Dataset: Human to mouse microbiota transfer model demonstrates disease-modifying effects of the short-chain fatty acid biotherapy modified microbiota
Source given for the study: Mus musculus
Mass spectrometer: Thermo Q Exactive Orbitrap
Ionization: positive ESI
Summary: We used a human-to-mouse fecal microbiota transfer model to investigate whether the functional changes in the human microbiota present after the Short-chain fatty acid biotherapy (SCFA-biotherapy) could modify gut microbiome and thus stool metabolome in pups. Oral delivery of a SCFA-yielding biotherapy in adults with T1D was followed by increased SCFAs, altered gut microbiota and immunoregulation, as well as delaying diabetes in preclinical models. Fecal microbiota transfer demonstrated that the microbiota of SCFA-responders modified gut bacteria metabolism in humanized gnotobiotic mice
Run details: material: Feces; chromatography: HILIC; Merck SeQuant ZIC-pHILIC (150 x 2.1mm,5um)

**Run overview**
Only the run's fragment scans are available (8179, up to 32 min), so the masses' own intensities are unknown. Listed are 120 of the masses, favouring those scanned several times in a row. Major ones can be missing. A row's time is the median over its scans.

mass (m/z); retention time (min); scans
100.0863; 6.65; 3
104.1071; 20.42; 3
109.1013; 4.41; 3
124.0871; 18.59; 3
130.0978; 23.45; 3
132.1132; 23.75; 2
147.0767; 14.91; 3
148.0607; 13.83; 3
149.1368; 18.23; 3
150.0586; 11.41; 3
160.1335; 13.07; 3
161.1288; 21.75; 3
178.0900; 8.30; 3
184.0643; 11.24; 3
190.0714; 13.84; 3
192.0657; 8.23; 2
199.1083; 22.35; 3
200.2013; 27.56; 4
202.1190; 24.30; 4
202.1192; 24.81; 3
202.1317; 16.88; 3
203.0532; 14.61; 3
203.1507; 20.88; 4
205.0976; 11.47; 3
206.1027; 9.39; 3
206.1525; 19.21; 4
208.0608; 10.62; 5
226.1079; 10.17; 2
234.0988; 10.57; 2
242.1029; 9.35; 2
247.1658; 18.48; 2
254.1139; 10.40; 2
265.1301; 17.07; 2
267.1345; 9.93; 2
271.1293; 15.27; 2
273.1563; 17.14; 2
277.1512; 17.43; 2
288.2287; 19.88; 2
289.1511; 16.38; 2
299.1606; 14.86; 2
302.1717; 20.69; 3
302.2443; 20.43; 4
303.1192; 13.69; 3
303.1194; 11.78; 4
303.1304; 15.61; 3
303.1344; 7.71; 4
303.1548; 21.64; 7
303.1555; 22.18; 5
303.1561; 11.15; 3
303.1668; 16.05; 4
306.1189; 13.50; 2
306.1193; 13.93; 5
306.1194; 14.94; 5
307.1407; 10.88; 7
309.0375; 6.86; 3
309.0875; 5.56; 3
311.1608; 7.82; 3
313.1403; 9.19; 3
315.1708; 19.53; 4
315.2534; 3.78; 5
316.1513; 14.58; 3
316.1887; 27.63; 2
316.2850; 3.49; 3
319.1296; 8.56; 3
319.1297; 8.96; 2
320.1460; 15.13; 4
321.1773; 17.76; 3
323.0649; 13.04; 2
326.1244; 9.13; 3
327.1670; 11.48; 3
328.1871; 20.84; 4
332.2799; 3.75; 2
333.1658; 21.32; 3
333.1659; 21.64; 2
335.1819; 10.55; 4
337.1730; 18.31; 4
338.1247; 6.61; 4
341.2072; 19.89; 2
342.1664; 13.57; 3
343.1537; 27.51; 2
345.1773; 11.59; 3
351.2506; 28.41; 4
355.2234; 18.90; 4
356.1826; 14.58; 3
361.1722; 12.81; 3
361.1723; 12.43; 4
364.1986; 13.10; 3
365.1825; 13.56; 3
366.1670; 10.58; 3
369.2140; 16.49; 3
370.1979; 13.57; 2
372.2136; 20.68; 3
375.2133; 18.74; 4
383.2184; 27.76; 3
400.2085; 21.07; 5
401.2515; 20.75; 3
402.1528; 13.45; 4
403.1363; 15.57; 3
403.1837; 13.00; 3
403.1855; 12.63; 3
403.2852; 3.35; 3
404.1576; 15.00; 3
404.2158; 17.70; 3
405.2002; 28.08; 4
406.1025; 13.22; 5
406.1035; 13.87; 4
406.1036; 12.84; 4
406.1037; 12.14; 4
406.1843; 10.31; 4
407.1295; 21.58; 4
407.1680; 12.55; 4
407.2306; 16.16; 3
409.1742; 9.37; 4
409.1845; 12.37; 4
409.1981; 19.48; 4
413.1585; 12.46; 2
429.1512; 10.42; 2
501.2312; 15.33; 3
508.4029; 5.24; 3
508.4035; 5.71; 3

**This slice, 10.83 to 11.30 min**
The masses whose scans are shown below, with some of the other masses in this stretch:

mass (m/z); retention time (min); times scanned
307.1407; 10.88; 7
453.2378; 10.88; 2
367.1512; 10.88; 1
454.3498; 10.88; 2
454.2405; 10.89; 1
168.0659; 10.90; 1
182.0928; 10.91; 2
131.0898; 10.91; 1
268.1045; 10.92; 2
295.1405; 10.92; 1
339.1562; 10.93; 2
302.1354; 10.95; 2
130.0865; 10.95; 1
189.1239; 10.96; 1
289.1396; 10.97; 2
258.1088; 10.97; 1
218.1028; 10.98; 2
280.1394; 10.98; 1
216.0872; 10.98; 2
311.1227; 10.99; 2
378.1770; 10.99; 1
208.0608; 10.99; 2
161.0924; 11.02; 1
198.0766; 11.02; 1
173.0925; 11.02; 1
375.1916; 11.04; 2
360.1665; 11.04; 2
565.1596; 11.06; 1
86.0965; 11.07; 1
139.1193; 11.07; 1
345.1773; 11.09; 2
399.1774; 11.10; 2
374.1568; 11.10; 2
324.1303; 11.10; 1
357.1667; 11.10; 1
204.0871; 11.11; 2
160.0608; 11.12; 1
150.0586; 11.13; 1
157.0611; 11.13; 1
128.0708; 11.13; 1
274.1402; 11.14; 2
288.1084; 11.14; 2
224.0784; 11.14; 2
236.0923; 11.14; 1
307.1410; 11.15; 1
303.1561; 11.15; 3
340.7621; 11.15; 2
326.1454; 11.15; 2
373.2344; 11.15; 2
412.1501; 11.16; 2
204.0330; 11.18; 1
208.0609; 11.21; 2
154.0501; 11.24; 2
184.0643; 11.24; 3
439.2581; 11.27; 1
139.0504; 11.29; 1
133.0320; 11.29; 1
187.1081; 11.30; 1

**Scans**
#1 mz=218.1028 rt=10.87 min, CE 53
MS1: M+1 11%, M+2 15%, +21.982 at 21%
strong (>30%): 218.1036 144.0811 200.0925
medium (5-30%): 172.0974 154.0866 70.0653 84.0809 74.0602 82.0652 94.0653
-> Composition C9H16NO5+; not identified further.
Peak formulas, by exact mass:
  218.1036: precursor
  200.0925: C9H14NO4+ (loss of H2O)
  172.0974: C8H14NO3+ (loss of CH2O2)
  154.0866: C8H12NO2+ (loss of CH2O2 + H2O)
  94.0653: C6H8N+
  84.0809: C5H10N+
  82.0652: C5H8N+
  74.0602: C3H8NO+
  70.0653: C4H8N+

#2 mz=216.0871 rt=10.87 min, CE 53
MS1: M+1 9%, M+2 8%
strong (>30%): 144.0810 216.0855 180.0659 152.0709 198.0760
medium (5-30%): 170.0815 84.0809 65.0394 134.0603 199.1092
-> Neutral losses: H2O to 198.0760, 2 H2O to 180.0659, CH2O2 to 170.0815, CH2O2 + H2O to 152.0709. Fragments with one fitting formula: 170.0815 C8H12NO3+, 152.0709 C8H10NO2+, 84.0809 C5H10N+.

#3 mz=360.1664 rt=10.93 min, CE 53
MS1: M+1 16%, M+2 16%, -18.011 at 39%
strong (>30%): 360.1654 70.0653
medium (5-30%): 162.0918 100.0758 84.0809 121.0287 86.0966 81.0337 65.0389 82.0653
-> Ion formula probably C16H26NO8+.
Peak formulas, by exact mass:
  360.1654: precursor
  162.0918: C10H12NO+
  121.0287: C7H5O2+
  100.0758: C5H10NO+
  86.0966: C5H12N+
  84.0809: C5H10N+
  82.0653: C5H8N+
  81.0337: C5H5O+
  70.0653: C4H8N+
  65.0389: C5H5+

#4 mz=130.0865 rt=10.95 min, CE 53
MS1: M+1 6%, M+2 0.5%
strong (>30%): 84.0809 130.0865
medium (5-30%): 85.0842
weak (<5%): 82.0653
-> C6H12NO2+; most likely C6H11NO2 as [M+H]+. No structure assigned. Likely class: Carboxylic acids and derivatives.
Peak formulas, by exact mass:
  130.0865: precursor
  84.0809: C5H10N+ (loss of CH2O2)

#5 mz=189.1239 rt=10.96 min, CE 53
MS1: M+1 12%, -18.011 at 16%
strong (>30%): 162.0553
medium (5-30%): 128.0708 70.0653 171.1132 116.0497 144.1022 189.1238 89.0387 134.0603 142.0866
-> Ion formula probably C8H17N2O3+. Much of the strong signal is not assigned to this ion.

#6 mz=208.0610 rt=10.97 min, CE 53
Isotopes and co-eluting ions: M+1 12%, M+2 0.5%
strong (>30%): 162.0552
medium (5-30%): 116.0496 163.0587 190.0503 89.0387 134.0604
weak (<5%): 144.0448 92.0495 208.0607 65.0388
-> C10H10NO4+; most likely C10H9NO4 as [M+H]+. No structure assigned.
Peak formulas, by exact mass:
  208.0607: precursor
  190.0503: C10H8NO3+ (loss of H2O)
  162.0552: C9H8NO2+ (loss of CH2O2)
  144.0448: C9H6NO+ (loss of CH2O2 + H2O)
  134.0604: C8H8NO+ (loss of C2H2O3)
  116.0496: C8H6N+ (loss of C2H4O4)
  89.0387: C7H5+
Chance of each structure for C10H9NO4 [M+H]+:
  2-(6-hydroxy-2-oxo-1,3-dihydroindol-3-yl)acetic acid, O=C(O)CC1C(=O)Nc2cc(O)ccc21: 8%
  2-(7-hydroxy-2-oxo-1,3-dihydroindol-3-yl)acetic acid, O=C(O)CC1C(=O)Nc2c(O)cccc21: 7%
  2-(5-hydroxy-2-oxo-1,3-dihydroindol-3-yl)acetic acid, O=C(O)CC1C(=O)Nc2ccc(O)cc21 (in silico): 5%
  something else: 80%

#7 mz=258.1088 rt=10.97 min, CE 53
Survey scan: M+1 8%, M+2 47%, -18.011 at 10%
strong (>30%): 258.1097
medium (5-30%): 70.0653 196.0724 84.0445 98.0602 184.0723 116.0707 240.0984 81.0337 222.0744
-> Ion C10H16N3O5+; neutral C10H15N3O5, RDBE 5; structure open.
Peak formulas, by exact mass:
  258.1097: precursor
  240.0984: C10H14N3O4+ (loss of H2O)
  196.0724: C8H10N3O3+ (loss of C2H6O2)
  116.0707: C5H10NO2+
  98.0602: C5H8NO+
  84.0445: C4H6NO+
  81.0337: C5H5O+
  70.0653: C4H8N+

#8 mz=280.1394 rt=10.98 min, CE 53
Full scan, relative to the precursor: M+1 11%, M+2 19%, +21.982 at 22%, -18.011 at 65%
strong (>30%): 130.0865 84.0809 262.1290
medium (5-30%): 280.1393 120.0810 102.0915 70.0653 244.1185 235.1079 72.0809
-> C11H22NO7+; most likely C11H21NO7 as [M+H]+. No structure assigned. Likely class: Carboxylic acids and derivatives.
Peak formulas, by exact mass:
  280.1393: precursor
  262.1290: C11H20NO6+ (loss of H2O)
  244.1185: C11H18NO5+ (loss of 2 H2O)
  130.0865: C6H12NO2+
  120.0810: C8H10N+
  102.0915: C5H12NO+
  84.0809: C5H10N+
  72.0809: C4H10N+
  70.0653: C4H8N+

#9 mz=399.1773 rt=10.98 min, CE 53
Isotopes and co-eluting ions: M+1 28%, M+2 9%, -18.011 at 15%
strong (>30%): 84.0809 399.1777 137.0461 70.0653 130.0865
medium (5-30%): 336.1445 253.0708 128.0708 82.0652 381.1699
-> Fragments with one fitting formula: 137.0461 C5H5N4O+, 130.0865 C6H12NO2+, 128.0708 C6H10NO2+, 84.0809 C5H10N+, 82.0652 C5H8N+, 70.0653 C4H8N+.

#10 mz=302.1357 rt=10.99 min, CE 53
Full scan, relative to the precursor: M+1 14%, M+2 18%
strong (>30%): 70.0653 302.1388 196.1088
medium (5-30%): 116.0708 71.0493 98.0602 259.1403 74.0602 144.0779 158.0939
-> Ranked ion formulas (unconfirmed): C12H20N3O6+, score 0.81. The first would be C12H19N3O6 as [M+H]+. If C12H20N3O6+: assigned ions: 196.1088 C9H14N3O2+, 116.0708 C5H10NO2+, 98.0602 C5H8NO+, 74.0602 C3H8NO+, 71.0493 C4H7O+, 70.0653 C4H8N+.

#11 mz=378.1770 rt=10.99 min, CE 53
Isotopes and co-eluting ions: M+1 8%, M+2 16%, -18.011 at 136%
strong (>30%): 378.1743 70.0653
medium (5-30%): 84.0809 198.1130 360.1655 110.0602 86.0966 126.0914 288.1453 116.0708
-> The ion is best explained as C16H28NO9+.
Peak formulas, by exact mass:
  378.1743: precursor
  360.1655: C16H26NO8+ (loss of H2O)
  288.1453: C13H22NO6+ (loss of C3H6O3)
  198.1130: C10H16NO3+
  126.0914: C7H12NO+
  116.0708: C5H10NO2+
  110.0602: C6H8NO+
  86.0966: C5H12N+
  84.0809: C5H10N+
  70.0653: C4H8N+

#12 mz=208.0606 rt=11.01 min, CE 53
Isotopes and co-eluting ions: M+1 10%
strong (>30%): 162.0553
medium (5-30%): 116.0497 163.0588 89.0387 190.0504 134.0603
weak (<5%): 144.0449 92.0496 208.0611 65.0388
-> Composition C10H10NO4+; not identified further. Likely class: Indoles and derivatives.
Peak formulas, by exact mass:
  208.0611: precursor
  190.0504: C10H8NO3+ (loss of H2O)
  162.0553: C9H8NO2+ (loss of CH2O2)
  144.0449: C9H6NO+ (loss of CH2O2 + H2O)
  134.0603: C8H8NO+ (loss of C2H2O3)
  116.0497: C8H6N+ (loss of C2H4O4)
  89.0387: C7H5+

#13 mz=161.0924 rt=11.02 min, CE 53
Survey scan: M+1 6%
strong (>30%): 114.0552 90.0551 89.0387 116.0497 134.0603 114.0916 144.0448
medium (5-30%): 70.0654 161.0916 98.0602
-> C6H13N2O3+; most likely C6H12N2O3 as [M+H]+. No structure assigned.
Peak formulas, by exact mass:
  161.0916: precursor
  114.0552: C5H8NO2+ (loss of CH5NO)
  98.0602: C5H8NO+ (loss of CH5NO2)
  90.0551: C3H8NO2+ (loss of C3H5NO)
  70.0654: C4H8N+ (loss of C2H5NO3)

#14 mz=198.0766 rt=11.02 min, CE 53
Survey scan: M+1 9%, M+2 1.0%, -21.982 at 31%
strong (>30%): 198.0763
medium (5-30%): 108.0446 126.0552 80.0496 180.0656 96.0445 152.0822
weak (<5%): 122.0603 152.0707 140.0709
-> Composition C9H12NO4+; not identified further.
Peak formulas, by exact mass:
  198.0763: precursor
  180.0656: C9H10NO3+ (loss of H2O)
  152.0707: C8H10NO2+ (loss of CH2O2)
  140.0709: C7H10NO2+ (loss of C2H2O2)
  126.0552: C6H8NO2+ (loss of C3H4O2)
  122.0603: C7H8NO+ (loss of C2H4O3)
  108.0446: C6H6NO+ (loss of C3H6O3)
  96.0445: C5H6NO+
  80.0496: C5H6N+

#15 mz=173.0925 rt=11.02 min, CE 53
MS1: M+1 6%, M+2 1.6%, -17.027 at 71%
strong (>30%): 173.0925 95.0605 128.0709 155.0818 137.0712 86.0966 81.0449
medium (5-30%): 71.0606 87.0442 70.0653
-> [M+H]+ of C7H12N2O3; best candidate, uncertain: 4-(1H-imidazol-5-yl)butane-1,2,3-triol, OCC(O)C(O)Cc1cnc[nH]1.
Peak formulas, by exact mass:
  173.0925: precursor
  155.0818: C7H11N2O2+ (loss of H2O)
  137.0712: C7H9N2O+ (loss of 2 H2O)
  128.0709: C6H10NO2+ (loss of CH3NO)
  95.0605: C5H7N2+ (loss of C2H6O3)
  87.0442: C4H7O2+ (loss of C3H6N2O)
  86.0966: C5H12N+ (loss of C2HNO3)
  81.0449: C4H5N2+ (loss of C3H8O3)
  71.0606: C3H7N2+
  70.0653: C4H8N+
Chance of each structure for C7H12N2O3 [M+H]+:
  4-(1H-imidazol-5-yl)butane-1,2,3-triol, OCC(O)C(O)Cc1cnc[nH]1: 65%
  something else: 35%

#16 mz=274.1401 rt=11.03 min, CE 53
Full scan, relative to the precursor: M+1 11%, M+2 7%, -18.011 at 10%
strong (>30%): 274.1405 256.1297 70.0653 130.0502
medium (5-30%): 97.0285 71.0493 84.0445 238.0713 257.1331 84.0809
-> Composition C11H20N3O5+; not identified further.
Peak formulas, by exact mass:
  274.1405: precursor
  256.1297: C11H18N3O4+ (loss of H2O)
  130.0502: C5H8NO3+
  97.0285: C5H5O2+
  84.0809: C5H10N+
  84.0445: C4H6NO+
  71.0493: C4H7O+
  70.0653: C4H8N+

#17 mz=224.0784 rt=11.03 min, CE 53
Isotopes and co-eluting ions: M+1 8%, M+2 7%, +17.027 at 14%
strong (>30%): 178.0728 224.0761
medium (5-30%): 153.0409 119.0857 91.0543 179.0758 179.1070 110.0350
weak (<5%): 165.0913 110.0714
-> C8H10N5O3+; most likely C8H9N5O3 as [M+H]+. No structure assigned.
Peak formulas, by exact mass:
  224.0761: precursor
  178.0728: C7H8N5O+ (loss of CH2O2)
  153.0409: C5H5N4O2+ (loss of C3H5NO)
  110.0714: C5H8N3+
  110.0350: C4H4N3O+
Chance of each structure for C8H9N5O3 [M+H]+:
  2-[(6-oxo-1,7-dihydropurin-2-yl)amino]propanoic acid, CC(Nc1nc2nc[nH]c2c(=O)[nH]1)C(=O)O: 44%
  N2-Carboxyethyl-guanine, O=C(O)CCNc1nc2nc[nH]c2c(=O)[nH]1: 11%
  CC(O)C(=O)Nc1nc2nc[nH]c2c(=O)[nH]1 (in silico): 3%
  something else: 42%

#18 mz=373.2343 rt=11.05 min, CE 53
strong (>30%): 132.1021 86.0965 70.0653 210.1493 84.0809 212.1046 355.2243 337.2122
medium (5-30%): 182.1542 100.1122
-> Composition C18H33N2O6+; not identified further.
Peak formulas, by exact mass:
  355.2243: C18H31N2O5+ (loss of H2O)
  337.2122: C18H29N2O4+ (loss of 2 H2O)
  212.1046: C11H16O4+•
  210.1493: C12H20NO2+
  182.1542: C11H20NO+
  132.1021: C6H14NO2+
  100.1122: C6H14N+
  86.0965: C5H12N+
  84.0809: C5H10N+
  70.0653: C4H8N+

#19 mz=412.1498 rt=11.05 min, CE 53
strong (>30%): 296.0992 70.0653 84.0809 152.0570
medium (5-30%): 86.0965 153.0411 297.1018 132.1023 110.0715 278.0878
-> Fragments with one fitting formula: 132.1023 C6H14NO2+, 110.0715 C5H8N3+, 86.0965 C5H12N+, 84.0809 C5H10N+, 70.0653 C4H8N+. The spectrum may be mixed.

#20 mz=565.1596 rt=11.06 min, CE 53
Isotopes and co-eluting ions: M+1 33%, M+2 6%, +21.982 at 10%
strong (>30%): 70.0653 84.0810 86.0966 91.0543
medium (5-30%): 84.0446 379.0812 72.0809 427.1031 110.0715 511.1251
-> Fragments with one fitting formula: 110.0715 C5H8N3+, 91.0543 C7H7+, 86.0966 C5H12N+, 84.0810 C5H10N+, 84.0446 C4H6NO+, 72.0809 C4H10N+, 70.0653 C4H8N+.

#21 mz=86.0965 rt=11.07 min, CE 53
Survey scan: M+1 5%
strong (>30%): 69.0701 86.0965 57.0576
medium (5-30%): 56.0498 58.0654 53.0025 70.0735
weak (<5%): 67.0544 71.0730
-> Composition C5H12N+; not identified further. Possibly formed in the source.
Peak formulas, by exact mass:
  86.0965: precursor
  69.0701: C5H9+ (loss of NH3)
  58.0654: C3H8N+ (loss of C2H4)
  56.0498: C3H6N+ (loss of C2H6)

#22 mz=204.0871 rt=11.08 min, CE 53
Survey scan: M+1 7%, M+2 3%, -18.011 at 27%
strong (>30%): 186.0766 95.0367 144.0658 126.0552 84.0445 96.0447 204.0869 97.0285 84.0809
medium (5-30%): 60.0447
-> Composition C8H14NO5+; not identified further.
Peak formulas, by exact mass:
  204.0869: precursor
  186.0766: C8H12NO4+ (loss of H2O)
  144.0658: C6H10NO3+ (loss of C2H4O2)
  126.0552: C6H8NO2+ (loss of C2H6O3)
  97.0285: C5H5O2+
  96.0447: C5H6NO+
  95.0367: C5H5NO+•
  84.0809: C5H10N+
  84.0445: C4H6NO+
  60.0447: C2H6NO+

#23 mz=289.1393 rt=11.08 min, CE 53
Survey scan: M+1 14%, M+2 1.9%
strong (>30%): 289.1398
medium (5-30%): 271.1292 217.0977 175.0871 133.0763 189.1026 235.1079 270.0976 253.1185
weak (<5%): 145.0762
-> C12H21N2O6+; most likely C12H20N2O6 as [M+H]+. No structure assigned. Likely class: Diazines.
Peak formulas, by exact mass:
  289.1398: precursor
  271.1292: C12H19N2O5+ (loss of H2O)
  253.1185: C12H17N2O4+ (loss of 2 H2O)
  235.1079: C12H15N2O3+ (loss of 3 H2O)
  217.0977: C12H13N2O2+
  189.1026: C11H13N2O+
  175.0871: C10H11N2O+
  145.0762: C9H9N2+
  133.0763: C8H9N2+
Chance of each structure for C12H20N2O6 [M+H]+:
  4-[6-(2,3,4-trihydroxybutyl)pyrazin-2-yl]butane-1,2,3-triol, OCC(O)C(O)Cc1cncc(CC(O)C(O)CO)n1: 15%
  4-[5-(2,3,4-trihydroxybutyl)pyrazin-2-yl]butane-1,2,3-triol, OCC(O)C(O)Cc1cnc(CC(O)C(O)CO)cn1 (in silico): 8%
  OCC(O)CC(O)c1cnc(CC(O)C(O)CO)cn1: 5%
  1-[5-(3,4-dihydroxybutyl)pyrazin-2-yl]butane-1,2,3,4-tetrol, OCC(O)CCc1cnc(C(O)C(O)C(O)CO)cn1: 4%
  something else: 68%

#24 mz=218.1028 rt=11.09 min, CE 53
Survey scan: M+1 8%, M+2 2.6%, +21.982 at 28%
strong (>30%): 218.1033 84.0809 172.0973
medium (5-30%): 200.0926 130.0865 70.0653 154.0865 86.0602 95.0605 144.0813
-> Composition C9H16NO5+; not identified further. Likely class: Carboxylic acids and derivatives.
Peak formulas, by exact mass:
  218.1033: precursor
  200.0926: C9H14NO4+ (loss of H2O)
  172.0973: C8H14NO3+ (loss of CH2O2)
  154.0865: C8H12NO2+ (loss of CH2O2 + H2O)
  130.0865: C6H12NO2+ (loss of C3H4O3)
  86.0602: C4H8NO+
  84.0809: C5H10N+
  70.0653: C4H8N+

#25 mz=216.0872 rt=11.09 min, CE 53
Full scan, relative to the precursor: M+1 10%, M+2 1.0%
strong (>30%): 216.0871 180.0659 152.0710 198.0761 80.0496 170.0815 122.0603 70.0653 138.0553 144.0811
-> C9H14NO5+; most likely C9H13NO5 as [M+H]+. No structure assigned.
Peak formulas, by exact mass:
  216.0871: precursor
  198.0761: C9H12NO4+ (loss of H2O)
  180.0659: C9H10NO3+ (loss of 2 H2O)
  170.0815: C8H12NO3+ (loss of CH2O2)
  152.0710: C8H10NO2+ (loss of CH2O2 + H2O)
  138.0553: C7H8NO2+ (loss of C2H6O3)
  122.0603: C7H8NO+ (loss of C2H6O4)
  80.0496: C5H6N+
  70.0653: C4H8N+

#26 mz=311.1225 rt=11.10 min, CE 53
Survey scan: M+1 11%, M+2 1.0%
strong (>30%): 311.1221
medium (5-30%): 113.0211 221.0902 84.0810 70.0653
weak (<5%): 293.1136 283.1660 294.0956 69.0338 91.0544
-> C12H20N2NaO6+; most likely C12H20N2O6 as [M+Na]+. No structure assigned. Likely class: Diazines. This ion alone may not settle the call.
Peak formulas, by exact mass:
  311.1221: precursor
  294.0956: C12H17NNaO6+ (loss of NH3)
  221.0902: C9H14N2NaO3+ (loss of C3H6O3)
  113.0211: C3H6NaO3+
  91.0544: C7H7+
  84.0810: C5H10N+
  70.0653: C4H8N+
  69.0338: C4H5O+

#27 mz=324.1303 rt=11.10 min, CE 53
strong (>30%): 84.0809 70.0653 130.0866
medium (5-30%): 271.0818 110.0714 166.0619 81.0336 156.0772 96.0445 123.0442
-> Fragments with one fitting formula: 156.0772 C6H10N3O2+, 130.0866 C6H12NO2+, 123.0442 C7H7O2+, 110.0714 C5H8N3+, 96.0445 C5H6NO+, 84.0809 C5H10N+, 81.0336 C5H5O+, 70.0653 C4H8N+. The spectrum may be mixed.

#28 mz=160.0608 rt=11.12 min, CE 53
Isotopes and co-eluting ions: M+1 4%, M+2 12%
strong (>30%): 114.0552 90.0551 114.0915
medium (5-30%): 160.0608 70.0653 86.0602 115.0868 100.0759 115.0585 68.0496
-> C6H10NO4+; most likely C6H9NO4 as [M+H]+. No structure assigned.
Peak formulas, by exact mass:
  160.0608: precursor
  114.0552: C5H8NO2+ (loss of CH2O2)
  90.0551: C3H8NO2+ (loss of C3H2O2)
  86.0602: C4H8NO+ (loss of C2H2O3)
  70.0653: C4H8N+ (loss of C2H2O4)
  68.0496: C4H6N+ (loss of C2H4O4)
Chance of each structure for C6H9NO4 [M+H]+:
  5-hydroxy-6-oxopiperidine-2-carboxylic acid, O=C1NC(C(=O)O)CCC1O: 21%
  something else: 79%

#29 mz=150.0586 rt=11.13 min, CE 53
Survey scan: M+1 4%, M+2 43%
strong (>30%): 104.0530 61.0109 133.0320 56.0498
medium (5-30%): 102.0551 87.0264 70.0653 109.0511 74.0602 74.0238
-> C5H11NO2S, seen as [M+H]+. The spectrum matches Methionine, CSCCC(N)C(=O)O (MSI level 2).
Peak formulas, by exact mass:
  133.0320: C5H9O2S+ (loss of NH3)
  104.0530: C4H10NS+ (loss of CH2O2)
  102.0551: C4H8NO2+ (loss of CH4S)
  87.0264: C4H7S+ (loss of CH5NO2)
  74.0602: C3H8NO+ (loss of C2H4OS)
  74.0238: C2H4NO2+ (loss of C3H8S)
  61.0109: C2H5S+ (loss of C3H7NO2)
  56.0498: C3H6N+ (loss of C2H6O2S)

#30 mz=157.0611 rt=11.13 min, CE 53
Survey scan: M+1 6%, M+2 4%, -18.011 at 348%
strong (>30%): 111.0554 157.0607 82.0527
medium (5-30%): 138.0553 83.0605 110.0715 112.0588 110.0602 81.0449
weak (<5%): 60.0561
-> [M+H]+ of C6H8N2O3, probably O=C(O)C(O)Cc1c[nH]cn1. Likely class: Azoles.
Peak formulas, by exact mass:
  157.0607: precursor
  111.0554: C5H7N2O+ (loss of CH2O2)
  83.0605: C4H7N2+ (*Cc1c[nH]cn1)
  81.0449: C4H5N2+ (*Cc1c[nH]cn1)
Chance of each structure for C6H8N2O3 [M+H]+:
  O=C(O)C(O)Cc1c[nH]cn1: 79%
  something else: 21%

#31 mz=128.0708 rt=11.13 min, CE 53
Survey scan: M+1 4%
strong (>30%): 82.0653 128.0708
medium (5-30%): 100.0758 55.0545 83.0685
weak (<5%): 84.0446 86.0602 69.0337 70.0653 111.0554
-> Composition C6H10NO2+; not identified further.
Peak formulas, by exact mass:
  128.0708: precursor
  100.0758: C5H10NO+ (loss of CO)
  86.0602: C4H8NO+ (loss of C2H2O)
  84.0446: C4H6NO+ (loss of C2H4O)
  82.0653: C5H8N+ (loss of CH2O2)
  55.0545: C4H7+ (loss of C2H3NO2)

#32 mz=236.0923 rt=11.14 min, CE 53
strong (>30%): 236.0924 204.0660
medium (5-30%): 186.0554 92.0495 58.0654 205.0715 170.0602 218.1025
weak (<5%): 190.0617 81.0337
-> Ion formula probably C12H14NO4+. The spectrum may be mixed.
Peak formulas, by exact mass:
  236.0924: precursor
  204.0660: C11H10NO3+ (loss of CH4O)
  186.0554: C11H8NO2+
  170.0602: C11H8NO+
  92.0495: C6H6N+
  81.0337: C5H5O+
  58.0654: C3H8N+

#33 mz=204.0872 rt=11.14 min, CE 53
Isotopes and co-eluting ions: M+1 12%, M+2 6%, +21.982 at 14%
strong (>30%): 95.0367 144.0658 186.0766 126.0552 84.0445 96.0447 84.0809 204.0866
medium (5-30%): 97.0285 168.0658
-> Composition C8H14NO5+; not identified further.
Peak formulas, by exact mass:
  204.0866: precursor
  186.0766: C8H12NO4+ (loss of H2O)
  168.0658: C8H10NO3+ (loss of 2 H2O)
  144.0658: C6H10NO3+ (loss of C2H4O2)
  126.0552: C6H8NO2+ (loss of C2H6O3)
  97.0285: C5H5O2+
  96.0447: C5H6NO+
  95.0367: C5H5NO+•
  84.0809: C5H10N+
  84.0445: C4H6NO+

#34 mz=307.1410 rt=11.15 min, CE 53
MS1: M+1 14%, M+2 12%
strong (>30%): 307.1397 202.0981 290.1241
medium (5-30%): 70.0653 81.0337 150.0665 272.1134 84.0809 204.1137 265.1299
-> C14H19N4O4+; most likely C14H18N4O4 as [M+H]+. No structure assigned.
Peak formulas, by exact mass:
  307.1397: precursor
  265.1299: C12H17N4O3+ (loss of C2H2O)
  204.1137: C11H14N3O+
  202.0981: C11H12N3O+
  150.0665: C7H8N3O+
  84.0809: C5H10N+
  81.0337: C5H5O+
  70.0653: C4H8N+
Chance of each structure for C14H18N4O4 [M+H]+:
  CC(=O)NC(CCCNc1nc2ccc(O)cc2[nH]1)C(=O)O (in silico): 15%
  something else: 85%

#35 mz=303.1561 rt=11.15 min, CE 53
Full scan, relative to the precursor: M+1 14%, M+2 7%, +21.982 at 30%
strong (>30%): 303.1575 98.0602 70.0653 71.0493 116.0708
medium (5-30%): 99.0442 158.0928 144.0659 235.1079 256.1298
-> Ranked ion formulas (unconfirmed): C13H23N2O6+, score 0.89. The first would be C13H22N2O6 as [M+H]+. If C13H23N2O6+: peaks explained: 235.1079 C12H15N2O3+, 144.0659 C6H10NO3+, 116.0708 C5H10NO2+, 99.0442 C5H7O2+, 98.0602 C5H8NO+, 71.0493 C4H7O+, 70.0653 C4H8N+.

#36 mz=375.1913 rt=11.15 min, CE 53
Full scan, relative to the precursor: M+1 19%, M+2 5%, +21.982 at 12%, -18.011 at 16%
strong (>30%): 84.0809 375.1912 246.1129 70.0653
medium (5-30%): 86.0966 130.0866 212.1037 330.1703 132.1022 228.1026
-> Neutral losses: CH3NO to 330.1703. Fragments with one fitting formula: 132.1022 C6H14NO2+, 130.0866 C6H12NO2+, 86.0966 C5H12N+, 84.0809 C5H10N+, 70.0653 C4H8N+. Ranked ion formulas (unconfirmed): C20H27N2O5+, score 0.15.

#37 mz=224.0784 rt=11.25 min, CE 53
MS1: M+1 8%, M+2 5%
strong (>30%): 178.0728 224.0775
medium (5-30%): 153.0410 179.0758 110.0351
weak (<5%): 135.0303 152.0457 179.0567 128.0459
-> [M+H]+ of C8H9N5O3; a weak lead is N2-Carboxyethyl-guanine, O=C(O)CCNc1nc2nc[nH]c2c(=O)[nH]1 or something close to it.
Peak formulas, by exact mass:
  224.0775: precursor
  178.0728: C7H8N5O+ (loss of CH2O2)
  153.0410: C5H5N4O2+ (loss of C3H5NO)
  152.0457: C6H6N3O2+ (loss of C2H4N2O)
  135.0303: C5H3N4O+ (loss of C3H7NO2)
  110.0351: C4H4N3O+

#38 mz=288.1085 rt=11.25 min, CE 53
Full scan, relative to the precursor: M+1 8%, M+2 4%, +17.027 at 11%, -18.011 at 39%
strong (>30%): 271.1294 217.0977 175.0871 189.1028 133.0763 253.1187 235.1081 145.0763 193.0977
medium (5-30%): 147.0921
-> Fragments with one fitting formula: 147.0921 C9H11N2+, 145.0763 C9H9N2+, 133.0763 C8H9N2+.

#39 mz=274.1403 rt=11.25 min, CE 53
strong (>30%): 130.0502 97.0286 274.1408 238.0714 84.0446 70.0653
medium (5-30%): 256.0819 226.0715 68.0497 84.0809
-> Fragments with one fitting formula: 130.0502 C5H8NO3+, 97.0286 C5H5O2+, 84.0809 C5H10N+, 84.0446 C4H6NO+, 70.0653 C4H8N+, 68.0497 C4H6N+. The spectrum may be mixed.

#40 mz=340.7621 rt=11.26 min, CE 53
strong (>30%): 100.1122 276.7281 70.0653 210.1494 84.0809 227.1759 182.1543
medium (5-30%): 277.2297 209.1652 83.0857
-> Fragments with one fitting formula: 100.1122 C6H14N+, 84.0809 C5H10N+, 83.0857 C6H11+, 70.0653 C4H8N+. The spectrum may be mixed.

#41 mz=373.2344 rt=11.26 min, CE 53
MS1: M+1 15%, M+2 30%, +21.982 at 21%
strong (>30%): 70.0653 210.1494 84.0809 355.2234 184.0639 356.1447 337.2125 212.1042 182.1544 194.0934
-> C18H33N2O6+; most likely C18H32N2O6 as [M+H]+. No structure assigned.
Peak formulas, by exact mass:
  355.2234: C18H31N2O5+ (loss of H2O)
  337.2125: C18H29N2O4+ (loss of 2 H2O)
  212.1042: C11H16O4+•
  210.1494: C12H20NO2+
  194.0934: C11H14O3+•
  184.0639: C11H8N2O+•
  182.1544: C11H20NO+
  84.0809: C5H10N+
  70.0653: C4H8N+
Chance of each structure for C18H32N2O6 [M+H]+:
  O=C(O)CCCCC(=O)NCCCCCCNC(=O)CCCCC(=O)O: 25%
  something else: 75%

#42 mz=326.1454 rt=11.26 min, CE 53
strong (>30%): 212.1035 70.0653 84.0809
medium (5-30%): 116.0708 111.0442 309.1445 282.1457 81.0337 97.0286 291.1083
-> Ion formula probably C12H24NO9+. This ion alone may not settle the call. The spectrum may be mixed.
Peak formulas, by exact mass:
  291.1083: C12H19O8+ (loss of H2O + NH3)
  116.0708: C5H10NO2+
  111.0442: C6H7O2+
  97.0286: C5H5O2+
  84.0809: C5H10N+
  81.0337: C5H5O+
  70.0653: C4H8N+

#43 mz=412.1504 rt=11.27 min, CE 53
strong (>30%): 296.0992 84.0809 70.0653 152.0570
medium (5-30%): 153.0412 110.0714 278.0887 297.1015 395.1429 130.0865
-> Fragments with one fitting formula: 130.0865 C6H12NO2+, 110.0714 C5H8N3+, 84.0809 C5H10N+, 70.0653 C4H8N+. The spectrum may be mixed.

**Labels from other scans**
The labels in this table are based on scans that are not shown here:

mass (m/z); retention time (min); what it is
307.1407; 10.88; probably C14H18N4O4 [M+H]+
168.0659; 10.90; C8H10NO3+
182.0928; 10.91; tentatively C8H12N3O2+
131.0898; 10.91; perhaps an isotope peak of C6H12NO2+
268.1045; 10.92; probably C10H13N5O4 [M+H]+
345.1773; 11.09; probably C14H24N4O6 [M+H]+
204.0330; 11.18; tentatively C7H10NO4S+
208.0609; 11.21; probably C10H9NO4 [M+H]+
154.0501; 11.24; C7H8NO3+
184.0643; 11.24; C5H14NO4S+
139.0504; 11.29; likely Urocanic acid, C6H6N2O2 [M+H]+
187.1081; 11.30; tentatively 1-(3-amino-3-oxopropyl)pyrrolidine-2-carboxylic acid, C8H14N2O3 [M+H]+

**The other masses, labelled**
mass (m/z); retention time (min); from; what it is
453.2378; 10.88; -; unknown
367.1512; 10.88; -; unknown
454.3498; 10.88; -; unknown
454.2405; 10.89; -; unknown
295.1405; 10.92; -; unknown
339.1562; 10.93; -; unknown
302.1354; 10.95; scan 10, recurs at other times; unknown (perhaps background, or a peak's tail)
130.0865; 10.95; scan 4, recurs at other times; probably C6H11NO2 [M+H]+ (perhaps background, or a peak's tail)
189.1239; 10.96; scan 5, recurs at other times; tentatively C8H17N2O3+ (the spectrum may be mixed) (perhaps background, or a peak's tail)
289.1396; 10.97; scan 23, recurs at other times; probably C12H20N2O6 [M+H]+ (perhaps background, or a peak's tail)
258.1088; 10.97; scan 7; C10H16N3O5+
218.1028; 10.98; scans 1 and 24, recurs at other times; C9H16NO5+ (perhaps background, or a peak's tail)
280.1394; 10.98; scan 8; probably C11H21NO7 [M+H]+
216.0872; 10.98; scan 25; probably C9H13NO5 [M+H]+
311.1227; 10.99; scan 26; probably C12H20N2O6 [M+Na]+
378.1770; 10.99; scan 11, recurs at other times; C16H28NO9+ (perhaps background, or a peak's tail)
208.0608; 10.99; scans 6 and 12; probably C10H9NO4 [M+H]+
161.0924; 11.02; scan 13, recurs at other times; probably C6H12N2O3 [M+H]+ (perhaps background, or a peak's tail)
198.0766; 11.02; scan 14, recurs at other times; C9H12NO4+ (perhaps background, or a peak's tail)
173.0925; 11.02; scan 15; tentatively 4-(1H-imidazol-5-yl)butane-1,2,3-triol, C7H12N2O3 [M+H]+
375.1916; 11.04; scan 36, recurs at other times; unknown (perhaps background, or a peak's tail)
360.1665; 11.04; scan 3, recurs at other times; tentatively C16H26NO8+ (perhaps background, or a peak's tail)
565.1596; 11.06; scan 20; unknown
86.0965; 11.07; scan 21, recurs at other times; C5H12N+ (perhaps background, or a peak's tail)
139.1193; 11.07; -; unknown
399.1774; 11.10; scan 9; unknown
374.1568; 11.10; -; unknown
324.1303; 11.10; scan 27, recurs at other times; unknown (perhaps background, or a peak's tail)
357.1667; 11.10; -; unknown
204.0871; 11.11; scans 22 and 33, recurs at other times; C8H14NO5+ (perhaps background, or a peak's tail)
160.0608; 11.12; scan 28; probably C6H9NO4 [M+H]+
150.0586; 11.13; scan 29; putatively Methionine, C5H11NO2S [M+H]+
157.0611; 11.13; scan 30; likely O=C(O)C(O)Cc1c[nH]cn1, C6H8N2O3 [M+H]+
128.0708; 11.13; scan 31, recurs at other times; C6H10NO2+ (perhaps background, or a peak's tail)
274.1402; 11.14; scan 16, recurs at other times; C11H20N3O5+ (perhaps background, or a peak's tail)
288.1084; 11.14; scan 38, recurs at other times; unknown (perhaps background, or a peak's tail)
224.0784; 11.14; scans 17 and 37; tentatively N2-Carboxyethyl-guanine or an isomer, C8H9N5O3 [M+H]+
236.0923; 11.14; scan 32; tentatively C12H14NO4+ (the spectrum may be mixed)
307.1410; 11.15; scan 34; probably C14H18N4O4 [M+H]+
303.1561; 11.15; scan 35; unknown
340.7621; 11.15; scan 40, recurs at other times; unknown (perhaps background, or a peak's tail)
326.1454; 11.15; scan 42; tentatively C12H24NO9+ (the spectrum may be mixed)
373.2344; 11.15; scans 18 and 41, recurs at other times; probably C18H32N2O6 [M+H]+ (perhaps background, or a peak's tail)
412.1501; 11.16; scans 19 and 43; unknown
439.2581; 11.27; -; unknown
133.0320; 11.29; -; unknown